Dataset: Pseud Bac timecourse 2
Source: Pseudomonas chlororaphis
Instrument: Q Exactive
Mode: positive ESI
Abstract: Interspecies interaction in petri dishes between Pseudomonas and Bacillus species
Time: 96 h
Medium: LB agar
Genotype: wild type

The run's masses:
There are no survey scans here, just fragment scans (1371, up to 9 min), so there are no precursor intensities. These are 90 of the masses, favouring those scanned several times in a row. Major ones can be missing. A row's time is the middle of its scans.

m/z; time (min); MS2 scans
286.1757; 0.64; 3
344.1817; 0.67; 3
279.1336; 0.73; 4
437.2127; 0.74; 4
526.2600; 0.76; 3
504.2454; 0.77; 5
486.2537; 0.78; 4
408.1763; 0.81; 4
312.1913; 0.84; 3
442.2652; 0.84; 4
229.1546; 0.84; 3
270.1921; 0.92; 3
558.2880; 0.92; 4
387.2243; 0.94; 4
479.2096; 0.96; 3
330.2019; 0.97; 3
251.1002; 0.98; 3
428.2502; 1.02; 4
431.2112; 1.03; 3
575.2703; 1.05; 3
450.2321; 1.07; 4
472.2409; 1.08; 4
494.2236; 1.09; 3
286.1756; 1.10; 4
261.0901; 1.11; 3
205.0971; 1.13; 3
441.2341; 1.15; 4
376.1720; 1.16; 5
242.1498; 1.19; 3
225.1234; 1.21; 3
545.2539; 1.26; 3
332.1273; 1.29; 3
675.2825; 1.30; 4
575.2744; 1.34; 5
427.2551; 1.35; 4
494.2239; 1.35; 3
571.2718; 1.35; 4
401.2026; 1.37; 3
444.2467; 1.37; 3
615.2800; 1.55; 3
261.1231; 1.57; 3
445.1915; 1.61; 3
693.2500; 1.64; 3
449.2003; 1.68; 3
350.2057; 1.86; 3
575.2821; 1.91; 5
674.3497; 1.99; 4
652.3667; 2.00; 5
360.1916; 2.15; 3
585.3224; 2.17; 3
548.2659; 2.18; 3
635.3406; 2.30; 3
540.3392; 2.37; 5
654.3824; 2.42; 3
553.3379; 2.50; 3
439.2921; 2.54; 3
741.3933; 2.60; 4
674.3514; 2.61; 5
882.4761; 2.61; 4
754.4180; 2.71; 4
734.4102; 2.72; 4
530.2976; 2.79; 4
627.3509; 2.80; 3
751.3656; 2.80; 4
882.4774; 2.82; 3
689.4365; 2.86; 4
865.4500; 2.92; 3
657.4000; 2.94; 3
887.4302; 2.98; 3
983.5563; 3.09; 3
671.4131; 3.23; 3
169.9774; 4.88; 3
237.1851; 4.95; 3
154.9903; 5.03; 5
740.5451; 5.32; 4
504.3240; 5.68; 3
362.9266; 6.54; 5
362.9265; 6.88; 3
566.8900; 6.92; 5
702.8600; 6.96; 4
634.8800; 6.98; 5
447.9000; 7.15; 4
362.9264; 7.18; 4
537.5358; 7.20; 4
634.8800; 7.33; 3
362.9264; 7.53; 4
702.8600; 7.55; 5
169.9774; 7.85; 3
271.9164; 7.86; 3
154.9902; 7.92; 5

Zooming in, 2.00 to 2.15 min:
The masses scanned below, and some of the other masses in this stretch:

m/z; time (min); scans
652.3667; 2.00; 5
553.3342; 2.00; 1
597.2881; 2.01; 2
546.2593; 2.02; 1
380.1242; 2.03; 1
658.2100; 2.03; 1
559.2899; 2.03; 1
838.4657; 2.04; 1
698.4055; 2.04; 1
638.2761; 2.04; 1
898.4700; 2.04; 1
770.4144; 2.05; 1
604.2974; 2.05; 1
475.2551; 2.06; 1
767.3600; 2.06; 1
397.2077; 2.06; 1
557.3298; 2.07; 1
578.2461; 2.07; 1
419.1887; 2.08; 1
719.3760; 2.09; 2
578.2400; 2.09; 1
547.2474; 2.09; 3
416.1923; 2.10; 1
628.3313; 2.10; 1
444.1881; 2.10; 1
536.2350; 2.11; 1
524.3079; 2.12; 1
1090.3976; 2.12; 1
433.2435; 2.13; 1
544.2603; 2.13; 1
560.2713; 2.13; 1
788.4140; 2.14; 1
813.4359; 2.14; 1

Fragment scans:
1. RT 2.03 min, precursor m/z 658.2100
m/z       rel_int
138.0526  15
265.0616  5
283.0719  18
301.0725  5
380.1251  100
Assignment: Tentative formulas, best first: C30H37NNaO14+, score 0.29; C25H41NO17P+, score 0.22.

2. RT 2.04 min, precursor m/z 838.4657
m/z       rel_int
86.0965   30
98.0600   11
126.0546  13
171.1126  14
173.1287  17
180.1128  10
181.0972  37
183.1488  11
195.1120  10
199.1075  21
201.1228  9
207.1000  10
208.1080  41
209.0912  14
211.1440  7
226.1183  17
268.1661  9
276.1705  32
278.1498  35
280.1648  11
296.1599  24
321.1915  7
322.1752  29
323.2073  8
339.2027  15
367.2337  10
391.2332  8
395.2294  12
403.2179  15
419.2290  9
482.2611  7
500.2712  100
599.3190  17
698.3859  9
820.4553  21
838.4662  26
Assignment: Losses from the precursor: H2O to 820.4553. Fragments with one fitting formula: 173.1287 C8H17N2O2+, 98.0600 C5H8NO+, 86.0965 C5H12N+. Commonly read as 86.0965 (leucine or isoleucine immonium), though other structures fit.

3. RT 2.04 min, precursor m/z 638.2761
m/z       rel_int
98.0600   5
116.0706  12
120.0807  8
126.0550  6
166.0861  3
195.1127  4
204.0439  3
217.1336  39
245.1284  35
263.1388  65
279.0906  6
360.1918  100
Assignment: Fragments with one fitting formula: 126.0550 C6H8NO2+, 120.0807 C8H10N+, 116.0706 C5H10NO2+. Tentative formulas, best first: C26H44N3O15+, score 0.23.

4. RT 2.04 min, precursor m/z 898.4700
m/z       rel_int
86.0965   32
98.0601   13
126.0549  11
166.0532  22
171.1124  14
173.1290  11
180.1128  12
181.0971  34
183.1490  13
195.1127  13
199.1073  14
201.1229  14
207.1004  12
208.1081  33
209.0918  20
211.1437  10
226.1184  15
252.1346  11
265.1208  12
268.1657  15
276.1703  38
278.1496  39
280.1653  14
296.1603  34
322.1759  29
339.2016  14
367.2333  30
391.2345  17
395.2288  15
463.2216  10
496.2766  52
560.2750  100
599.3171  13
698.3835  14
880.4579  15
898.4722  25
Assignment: Losses from the precursor: H2O to 880.4579. Fragments with one fitting formula: 126.0549 C6H8NO2+, 98.0601 C5H8NO+, 86.0965 C5H12N+. Commonly read as 86.0965 (leucine or isoleucine immonium), though other structures fit.

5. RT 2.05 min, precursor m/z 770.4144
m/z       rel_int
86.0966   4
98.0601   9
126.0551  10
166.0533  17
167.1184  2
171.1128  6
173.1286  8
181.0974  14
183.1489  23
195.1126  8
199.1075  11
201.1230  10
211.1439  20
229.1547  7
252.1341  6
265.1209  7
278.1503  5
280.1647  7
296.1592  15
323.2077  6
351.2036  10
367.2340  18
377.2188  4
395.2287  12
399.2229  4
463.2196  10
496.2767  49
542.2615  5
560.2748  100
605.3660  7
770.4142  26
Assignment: Fragments with one fitting formula: 173.1286 C8H17N2O2+, 171.1128 C8H15N2O2+, 126.0551 C6H8NO2+, 98.0601 C5H8NO+.

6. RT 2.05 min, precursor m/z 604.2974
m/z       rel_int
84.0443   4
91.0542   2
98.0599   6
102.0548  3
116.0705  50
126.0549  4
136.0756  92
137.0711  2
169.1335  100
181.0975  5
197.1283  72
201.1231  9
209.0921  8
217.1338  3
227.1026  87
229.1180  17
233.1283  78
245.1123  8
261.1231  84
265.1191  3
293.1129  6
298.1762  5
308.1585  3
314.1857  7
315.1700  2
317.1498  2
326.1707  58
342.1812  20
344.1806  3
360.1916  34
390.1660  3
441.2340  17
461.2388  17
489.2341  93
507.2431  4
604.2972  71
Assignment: Likely beta-casochemotide-1, CC(C)C(NC(=O)C1CCCN1C(=O)C(N)Cc1ccc(O)cc1)C(=O)NC(CCC(=O)O)C(=O)N1CCCC1C(=O)O or a close isomer (C29H41N5O9, [M+H]+). Estimated probability 0.79.
Peak assignments:
- m/z 98.0599 C5H8NO+
- m/z 116.0705 C5H10NO2+
- m/z 126.0549 C6H8NO2+
- m/z 136.0756 C8H10NO+
- m/z 169.1335 C9H17N2O+
- m/z 181.0975 C9H13N2O2+
- m/z 197.1283 C10H17N2O2+
- m/z 201.1231 C9H17N2O3+
- m/z 209.0921 C10H13N2O3+
- m/z 227.1026 C10H15N2O4+
- m/z 229.1180 C10H17N2O4+
- m/z 233.1283 C13H17N2O2+
- m/z 261.1231 C14H17N2O3+
- m/z 293.1129 C14H17N2O5+
- m/z 298.1762 C14H24N3O4+
- m/z 314.1857 C18H24N3O2+
- m/z 326.1707 C15H24N3O5+
- m/z 342.1812 C19H24N3O3+
- m/z 360.1916 C19H26N3O4+
- m/z 441.2340 C20H33N4O7+ loss of C9H9NO2
- m/z 461.2388 C23H33N4O6+ loss of C6H9NO3
- m/z 489.2341 C24H33N4O7+ loss of C5H9NO2
- m/z 604.2972 precursor

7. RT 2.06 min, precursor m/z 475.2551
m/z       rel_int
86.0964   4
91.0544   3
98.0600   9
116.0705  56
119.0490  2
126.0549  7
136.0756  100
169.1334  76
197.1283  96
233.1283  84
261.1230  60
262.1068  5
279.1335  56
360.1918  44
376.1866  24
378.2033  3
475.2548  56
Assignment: C24H35N4O6+; most likely C24H34N4O6 as [M+H]+. No structure assigned. Estimated probability 1.00.
Peak assignments:
- m/z 86.0964 C5H12N+
- m/z 98.0600 C5H8NO+
- m/z 116.0705 C5H10NO2+
- m/z 126.0549 C6H8NO2+
- m/z 136.0756 C8H10NO+
- m/z 169.1334 C9H17N2O+
- m/z 197.1283 C10H17N2O2+
- m/z 233.1283 C13H17N2O2+
- m/z 261.1230 C14H17N2O3+
- m/z 262.1068 C14H16NO4+
- m/z 279.1335 C14H19N2O4+ loss of C10H16N2O2
- m/z 360.1918 C19H26N3O4+ loss of C5H9NO2
- m/z 376.1866 C19H26N3O5+ loss of C5H9NO
- m/z 475.2548 precursor
Chance of each structure for C24H34N4O6 [M+H]+:
- CC(C)C(N)C(=O)N1CCCC1C(=O)NC(Cc1ccc(O)cc1)C(=O)N1CCCC1C(=O)O (in silico) (0.23)
- not listed (0.77)

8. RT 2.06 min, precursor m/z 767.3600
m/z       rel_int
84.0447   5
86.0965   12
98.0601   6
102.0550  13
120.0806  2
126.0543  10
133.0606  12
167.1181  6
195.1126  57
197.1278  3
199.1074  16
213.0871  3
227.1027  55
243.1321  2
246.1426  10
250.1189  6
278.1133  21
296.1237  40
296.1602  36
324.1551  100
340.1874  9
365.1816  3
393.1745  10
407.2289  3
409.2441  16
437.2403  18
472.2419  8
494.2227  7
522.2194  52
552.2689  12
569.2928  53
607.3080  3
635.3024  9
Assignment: C33H51N8O13+; most likely C33H50N8O13 as [M+H]+. No structure assigned. Estimated probability 0.93.
Peak assignments:
- m/z 84.0447 C4H6NO+
- m/z 86.0965 C5H12N+
- m/z 98.0601 C5H8NO+
- m/z 102.0550 C4H8NO2+
- m/z 126.0543 C6H8NO2+
- m/z 133.0606 C4H9N2O3+
- m/z 167.1181 C9H15N2O+
- m/z 195.1126 C10H15N2O2+
- m/z 199.1074 C9H15N2O3+
- m/z 227.1027 C10H15N2O4+
- m/z 250.1189 C12H16N3O3+
- m/z 278.1133 C13H16N3O4+
- m/z 296.1237 C13H18N3O5+
- m/z 296.1602 C14H22N3O4+
- m/z 324.1551 C15H22N3O5+

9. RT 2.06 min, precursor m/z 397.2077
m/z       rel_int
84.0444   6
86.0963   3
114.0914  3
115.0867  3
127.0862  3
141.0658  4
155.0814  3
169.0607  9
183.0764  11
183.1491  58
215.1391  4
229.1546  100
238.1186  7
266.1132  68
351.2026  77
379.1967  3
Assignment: C18H29N4O6+; most likely C18H28N4O6 as [M+H]+. No structure assigned. Estimated probability 0.96.
Peak assignments:
- m/z 84.0444 C4H6NO+
- m/z 141.0658 C6H9N2O2+
- m/z 169.0607 C7H9N2O3+
- m/z 183.0764 C8H11N2O3+
- m/z 183.1491 C10H19N2O+
- m/z 215.1391 C10H19N2O3+ loss of C8H10N2O3
- m/z 229.1546 C11H21N2O3+ loss of C7H8N2O3
- m/z 238.1186 C11H16N3O3+ loss of C7H13NO3
- m/z 266.1132 C12H16N3O4+ loss of C6H13NO2
- m/z 351.2026 C17H27N4O4+ loss of CH2O2
Chance of each structure for C18H28N4O6 [M+H]+:
- CCC(C)C(NC(=O)C1CCCN1C(=O)CNC(=O)C1CCC(=O)N1)C(=O)O (in silico) (0.18)
- CC(C)CC(NC(=O)C1CCCN1C(=O)CNC(=O)C1CCC(=O)N1)C(=O)O (in silico) (0.05)
- not listed (0.77)

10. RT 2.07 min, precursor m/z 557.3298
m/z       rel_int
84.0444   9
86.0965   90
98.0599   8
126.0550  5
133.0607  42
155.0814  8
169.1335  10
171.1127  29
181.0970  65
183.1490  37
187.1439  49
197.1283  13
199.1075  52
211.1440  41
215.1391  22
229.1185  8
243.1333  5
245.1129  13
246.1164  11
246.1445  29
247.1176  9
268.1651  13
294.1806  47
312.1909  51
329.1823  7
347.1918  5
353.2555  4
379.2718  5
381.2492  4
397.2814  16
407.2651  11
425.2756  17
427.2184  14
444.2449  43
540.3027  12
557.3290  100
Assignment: C25H45N6O8+; most likely C25H44N6O8 as [M+H]+. No structure assigned. Estimated probability 1.00.
Peak assignments:
- m/z 84.0444 C4H6NO+
- m/z 86.0965 C5H12N+
- m/z 98.0599 C5H8NO+
- m/z 126.0550 C6H8NO2+
- m/z 133.0607 C4H9N2O3+
- m/z 155.0814 C7H11N2O2+
- m/z 169.1335 C9H17N2O+
- m/z 171.1127 C8H15N2O2+
- m/z 181.0970 C9H13N2O2+
- m/z 183.1490 C10H19N2O+
- m/z 187.1439 C9H19N2O2+
- m/z 197.1283 C10H17N2O2+
- m/z 199.1075 C9H15N2O3+
- m/z 211.1440 C11H19N2O2+
- m/z 215.1391 C10H19N2O3+
- m/z 229.1185 C10H17N2O4+
- m/z 243.1333 C11H19N2O4+
- m/z 245.1129 C10H17N2O5+
- m/z 246.1164 C17H14N2+•
- m/z 246.1445 C10H20N3O4+
- m/z 247.1176 C11H19O6+
- m/z 268.1651 C13H22N3O3+
- m/z 294.1806 C15H24N3O3+
- m/z 312.1909 C15H26N3O4+
- m/z 329.1823 C14H25N4O5+
- m/z 347.1918 C14H27N4O6+
- m/z 353.2555 C18H33N4O3+
- m/z 425.2756 C21H37N4O5+ loss of C4H8N2O3
- m/z 427.2184 C19H31N4O7+ loss of C6H14N2O
- m/z 444.2449 C19H34N5O7+ loss of C6H11NO
- m/z 540.3027 C25H42N5O8+ loss of NH3
- m/z 557.3290 precursor

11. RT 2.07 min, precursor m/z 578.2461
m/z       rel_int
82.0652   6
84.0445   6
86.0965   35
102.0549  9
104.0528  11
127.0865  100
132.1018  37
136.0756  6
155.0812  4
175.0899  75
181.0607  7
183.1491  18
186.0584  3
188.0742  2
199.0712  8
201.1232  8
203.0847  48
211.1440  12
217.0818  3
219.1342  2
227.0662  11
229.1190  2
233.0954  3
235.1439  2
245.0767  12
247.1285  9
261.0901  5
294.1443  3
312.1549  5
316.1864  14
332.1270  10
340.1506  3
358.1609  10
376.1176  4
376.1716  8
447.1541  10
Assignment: Best ion formula, uncertain: C23H40N5O10S+. A better scan would help confirm this. Estimated probability 0.72.
Peak assignments:
- m/z 82.0652 C5H8N+
- m/z 84.0445 C4H6NO+
- m/z 86.0965 C5H12N+
- m/z 102.0549 C4H8NO2+
- m/z 104.0528 C4H10NS+
- m/z 127.0865 C6H11N2O+
- m/z 132.1018 C6H14NO2+
- m/z 136.0756 C8H10NO+
- m/z 155.0812 C7H11N2O2+
- m/z 175.0899 C7H15N2OS+
- m/z 181.0607 C8H9N2O3+
- m/z 183.1491 C10H19N2O+
- m/z 199.0712 C8H11N2O4+
- m/z 201.1232 C9H17N2O3+
- m/z 211.1440 C11H19N2O2+
- m/z 227.0662 C9H11N2O5+
- m/z 245.0767 C9H13N2O6+
- m/z 247.1285 C10H19N2O5+
- m/z 312.1549 C14H22N3O5+
- m/z 316.1864 C14H26N3O5+
- m/z 332.1270 C13H22N3O5S+
- m/z 358.1609 C15H24N3O7+
- m/z 376.1716 C15H26N3O8+
- m/z 447.1541 C17H27N4O8S+ loss of C6H13NO2

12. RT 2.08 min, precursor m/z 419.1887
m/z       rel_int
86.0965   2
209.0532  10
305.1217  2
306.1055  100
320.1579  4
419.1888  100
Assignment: Elutes with scan 9, and the two masses fit one molecule, C18H28N4O6, as [M+H]+ there and [M+Na]+ here. So this ion is probably C18H28N4NaO6+.
Peak assignments:
- m/z 209.0532 C7H10N2NaO4+
- m/z 306.1055 C12H17N3NaO5+ loss of C6H11NO
- m/z 419.1888 precursor

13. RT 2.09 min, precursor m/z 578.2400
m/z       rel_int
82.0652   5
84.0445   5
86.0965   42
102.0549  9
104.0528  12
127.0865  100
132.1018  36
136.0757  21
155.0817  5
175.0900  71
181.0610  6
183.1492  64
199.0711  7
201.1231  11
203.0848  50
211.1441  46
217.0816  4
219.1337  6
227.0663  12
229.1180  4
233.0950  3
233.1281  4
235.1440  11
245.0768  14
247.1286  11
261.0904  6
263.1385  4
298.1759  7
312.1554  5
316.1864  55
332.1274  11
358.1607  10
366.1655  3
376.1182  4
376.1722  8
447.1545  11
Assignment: Fragments with one fitting formula: 155.0817 C7H11N2O2+, 136.0757 C8H10NO+, 132.1018 C6H14NO2+, 127.0865 C6H11N2O+, 102.0549 C4H8NO2+, 86.0965 C5H12N+, 84.0445 C4H6NO+. Commonly read as 136.0757 (tyrosine immonium), 86.0965 (leucine or isoleucine immonium), though other structures fit.

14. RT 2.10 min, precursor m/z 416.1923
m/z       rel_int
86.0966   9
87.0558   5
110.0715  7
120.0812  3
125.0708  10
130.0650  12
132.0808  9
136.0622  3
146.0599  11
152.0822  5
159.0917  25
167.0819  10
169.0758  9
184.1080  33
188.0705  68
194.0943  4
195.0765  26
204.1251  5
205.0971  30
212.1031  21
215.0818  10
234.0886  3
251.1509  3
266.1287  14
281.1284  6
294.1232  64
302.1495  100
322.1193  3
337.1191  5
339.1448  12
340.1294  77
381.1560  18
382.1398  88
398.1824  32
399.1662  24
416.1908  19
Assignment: Likely NC(=O)CC(N)C(=O)N1CCCC1C(=O)NC(Cc1c[nH]c2ccccc12)C(=O)O or a close isomer (C20H25N5O5, [M+H]+). Estimated probability 0.75. Class: Carboxylic acids and derivatives.
Peak assignments:
- m/z 86.0966 C5H12N+
- m/z 87.0558 C3H7N2O+
- m/z 110.0715 C5H8N3+
- m/z 125.0708 C6H9N2O+
- m/z 130.0650 C9H8N+
- m/z 132.0808 C9H10N+
- m/z 146.0599 C9H8NO+
- m/z 152.0822 C7H10N3O+
- m/z 159.0917 C10H11N2+
- m/z 167.0819 C8H11N2O2+
- m/z 169.0758 C11H9N2+
- m/z 184.1080 C8H14N3O2+
- m/z 188.0705 C11H10NO2+
- m/z 195.0765 C9H11N2O3+
- m/z 204.1251 C10H14N5+
- m/z 205.0971 C11H13N2O2+
- m/z 212.1031 C9H14N3O3+
- m/z 215.0818 C12H11N2O2+
- m/z 266.1287 C16H16N3O+ loss of C4H10N2O4
- m/z 281.1284 C17H17N2O2+ loss of C3H9N3O3
- m/z 294.1232 C17H16N3O2+ loss of C3H10N2O3
- m/z 302.1495 C16H20N3O3+ loss of C4H6N2O2
- m/z 337.1191 C19H17N2O4+
- m/z 339.1448 C18H19N4O3+ loss of C2H7NO2
- m/z 340.1294 C18H18N3O4+ loss of C2H8N2O
- m/z 381.1560 C20H21N4O4+ loss of H2O + NH3
- m/z 398.1824 C20H24N5O4+ loss of H2O
- m/z 399.1662 C20H23N4O5+ loss of NH3
- m/z 416.1908 precursor

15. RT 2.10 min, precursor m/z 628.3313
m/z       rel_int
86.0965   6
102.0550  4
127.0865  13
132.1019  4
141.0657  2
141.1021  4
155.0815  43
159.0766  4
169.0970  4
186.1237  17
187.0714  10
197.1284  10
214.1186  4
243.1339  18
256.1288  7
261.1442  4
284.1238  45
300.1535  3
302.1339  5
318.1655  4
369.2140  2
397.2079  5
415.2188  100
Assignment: C27H46N7O10+; most likely C27H45N7O10 as [M+H]+. No structure assigned. Estimated probability 0.97.
Peak assignments:
- m/z 86.0965 C5H12N+
- m/z 127.0865 C6H11N2O+
- m/z 132.1019 C6H14NO2+
- m/z 141.1021 C7H13N2O+
- m/z 155.0815 C7H11N2O2+
- m/z 159.0766 C6H11N2O3+
- m/z 186.1237 C8H16N3O2+
- m/z 187.0714 C7H11N2O4+
- m/z 197.1284 C10H17N2O2+
- m/z 243.1339 C11H19N2O4+
- m/z 256.1288 C11H18N3O4+
- m/z 284.1238 C12H18N3O5+
- m/z 302.1339 C12H20N3O6+
- m/z 318.1655 C13H24N3O6+
- m/z 415.2188 C18H31N4O7+
Chance of each structure for C27H45N7O10 [M+H]+:
- CCC(C)C(NC(=O)C(CCC(=O)O)NC(=O)CNC(=O)C1CCCN1C(=O)C(NC(=O)C(N)CC(N)=O)C(C)C)C(=O)O (in silico) (0.08)
- CC(C)CC(NC(=O)C(CCC(=O)O)NC(=O)CNC(=O)C1CCCN1C(=O)C(NC(=O)C(N)CC(N)=O)C(C)C)C(=O)O (in silico) (0.03)
- not listed (0.89)

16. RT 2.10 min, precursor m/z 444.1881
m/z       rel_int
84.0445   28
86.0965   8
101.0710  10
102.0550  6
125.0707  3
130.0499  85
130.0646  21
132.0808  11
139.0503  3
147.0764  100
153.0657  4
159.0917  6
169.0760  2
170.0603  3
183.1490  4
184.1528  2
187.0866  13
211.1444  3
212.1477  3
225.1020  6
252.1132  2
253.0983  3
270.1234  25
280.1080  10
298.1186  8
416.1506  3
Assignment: C21H26N5O6+; most likely C21H25N5O6 as [M+H]+. No structure assigned. Estimated probability 0.99.
Peak assignments:
- m/z 84.0445 C4H6NO+
- m/z 86.0965 C5H12N+
- m/z 101.0710 C4H9N2O+
- m/z 102.0550 C4H8NO2+
- m/z 130.0499 C5H8NO3+
- m/z 130.0646 C9H8N+
- m/z 132.0808 C9H10N+
- m/z 147.0764 C5H11N2O3+
- m/z 153.0657 C7H9N2O2+
- m/z 159.0917 C10H11N2+
- m/z 187.0866 C11H11N2O+
- m/z 225.1020 C14H13N2O+
- m/z 270.1234 C15H16N3O2+ loss of C6H10N2O4
- m/z 280.1080 C16H14N3O2+ loss of C5H12N2O4
- m/z 298.1186 C16H16N3O3+ loss of C5H10N2O3
Chance of each structure for C21H25N5O6 [M+H]+:
- NC(=O)CCC(NC(=O)C(Cc1c[nH]c2ccccc12)NC(=O)C1CCC(=O)N1)C(=O)O (in silico) (0.19)
- not listed (0.81)

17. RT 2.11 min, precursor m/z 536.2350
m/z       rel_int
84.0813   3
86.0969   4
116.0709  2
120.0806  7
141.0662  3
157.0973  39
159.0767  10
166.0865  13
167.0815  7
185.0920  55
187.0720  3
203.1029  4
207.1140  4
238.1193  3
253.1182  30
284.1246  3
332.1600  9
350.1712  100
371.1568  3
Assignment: C24H34N5O9+; most likely C24H33N5O9 as [M+H]+. No structure assigned. Estimated probability 0.98.
Peak assignments:
- m/z 120.0806 C8H10N+
- m/z 157.0973 C7H13N2O2+
- m/z 159.0767 C6H11N2O3+
- m/z 166.0865 C9H12NO2+
- m/z 167.0815 C8H11N2O2+
- m/z 185.0920 C8H13N2O3+
- m/z 253.1182 C12H17N2O4+
- m/z 332.1600 C17H22N3O4+
- m/z 350.1712 C17H24N3O5+ loss of C7H10N2O4
Chance of each structure for C24H33N5O9 [M+H]+:
- CC(NC(=O)C(N)CC(=O)O)C(=O)N1CCCC1C(=O)NC(CO)C(=O)NC(Cc1ccccc1)C(=O)O (in silico) (0.12)
- CC(N)C(=O)NC(CC(=O)O)C(=O)N1CCCC1C(=O)NC(CO)C(=O)NC(Cc1ccccc1)C(=O)O (in silico) (0.06)
- not listed (0.82)

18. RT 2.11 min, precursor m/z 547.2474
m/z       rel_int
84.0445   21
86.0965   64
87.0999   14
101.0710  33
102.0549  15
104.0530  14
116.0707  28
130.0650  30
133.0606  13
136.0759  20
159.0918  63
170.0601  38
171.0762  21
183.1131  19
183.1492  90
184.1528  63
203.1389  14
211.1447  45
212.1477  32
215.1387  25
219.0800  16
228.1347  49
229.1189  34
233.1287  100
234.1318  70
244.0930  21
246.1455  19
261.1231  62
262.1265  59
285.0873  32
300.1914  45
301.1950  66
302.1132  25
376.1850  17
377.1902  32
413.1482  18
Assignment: C23H36N6NaO8+; most likely C23H36N6O8 as [M+Na]+. No structure assigned. A better scan would help confirm this. Estimated probability 0.88.
Peak assignments:
- m/z 84.0445 C4H6NO+
- m/z 86.0965 C5H12N+
- m/z 101.0710 C4H9N2O+
- m/z 102.0549 C4H8NO2+
- m/z 116.0707 C5H10NO2+
- m/z 130.0650 C9H8N+
- m/z 133.0606 C4H9N2O3+
- m/z 136.0759 C8H10NO+
- m/z 159.0918 C10H11N2+
- m/z 170.0601 C11H8NO+
- m/z 171.0762 C7H11N2O3+
- m/z 183.1131 C9H15N2O2+
- m/z 183.1492 C10H19N2O+
- m/z 184.1528 C6H19N5Na+
- m/z 203.1389 C9H19N2O3+
- m/z 211.1447 C11H19N2O2+
- m/z 212.1477 C7H19N5NaO+
- m/z 215.1387 C10H19N2O3+
- m/z 219.0800 C16H11O+
- m/z 228.1347 C10H18N3O3+
- m/z 233.1287 C13H17N2O2+
- m/z 234.1318 C9H17N5NaO+
- m/z 244.0930 C9H14N3O5+
- m/z 261.1231 C14H17N2O3+
- m/z 300.1914 C14H26N3O4+
- m/z 301.1950 C10H26N6NaO3+
- m/z 302.1132 C15H16N3O4+
- m/z 376.1850 C17H27N3NaO5+ loss of C6H9N3O3

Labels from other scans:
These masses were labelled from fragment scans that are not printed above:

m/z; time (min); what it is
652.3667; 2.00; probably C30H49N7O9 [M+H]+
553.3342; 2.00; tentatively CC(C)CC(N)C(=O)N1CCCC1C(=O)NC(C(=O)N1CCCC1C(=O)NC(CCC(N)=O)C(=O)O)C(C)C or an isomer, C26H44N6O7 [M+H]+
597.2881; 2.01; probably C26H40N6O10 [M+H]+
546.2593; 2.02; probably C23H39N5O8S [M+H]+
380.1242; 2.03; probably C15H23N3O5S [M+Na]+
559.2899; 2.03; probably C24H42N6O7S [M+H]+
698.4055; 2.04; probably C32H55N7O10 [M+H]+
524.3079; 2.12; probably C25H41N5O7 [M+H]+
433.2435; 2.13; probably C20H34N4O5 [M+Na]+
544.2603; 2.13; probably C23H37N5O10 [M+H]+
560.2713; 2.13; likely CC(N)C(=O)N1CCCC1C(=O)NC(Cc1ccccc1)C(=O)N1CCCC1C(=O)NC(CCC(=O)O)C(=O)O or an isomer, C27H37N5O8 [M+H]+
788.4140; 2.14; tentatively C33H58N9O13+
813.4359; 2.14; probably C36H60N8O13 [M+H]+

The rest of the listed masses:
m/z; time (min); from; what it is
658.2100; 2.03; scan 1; unknown
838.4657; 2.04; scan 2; unknown
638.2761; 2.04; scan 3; unknown
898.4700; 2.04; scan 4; unknown
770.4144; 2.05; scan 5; unknown
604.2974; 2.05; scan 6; likely beta-casochemotide-1 or an isomer, C29H41N5O9 [M+H]+
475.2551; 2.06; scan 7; probably C24H34N4O6 [M+H]+
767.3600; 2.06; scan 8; probably C33H50N8O13 [M+H]+
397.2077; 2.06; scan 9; probably C18H28N4O6 [M+H]+
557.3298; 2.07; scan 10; probably C25H44N6O8 [M+H]+
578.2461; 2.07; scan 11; tentatively C23H40N5O10S+
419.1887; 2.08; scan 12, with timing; probably [M+Na]+ of the molecule that gives 397.2077 (C18H28N4O6)
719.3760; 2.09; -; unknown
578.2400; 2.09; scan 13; unknown
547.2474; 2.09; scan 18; probably C23H36N6O8 [M+Na]+
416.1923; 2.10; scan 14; likely NC(=O)CC(N)C(=O)N1CCCC1C(=O)NC(Cc1c[nH]c2ccccc12)C(=O)O or an isomer, C20H25N5O5 [M+H]+
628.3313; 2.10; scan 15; probably C27H45N7O10 [M+H]+
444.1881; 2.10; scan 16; probably C21H25N5O6 [M+H]+
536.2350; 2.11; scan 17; probably C24H33N5O9 [M+H]+
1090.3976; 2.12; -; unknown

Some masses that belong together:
- At 2.06 min, 2 masses probably come from one molecule, C18H28N4O6: 397.2077 [M+H]+ and 419.1887 [M+Na]+.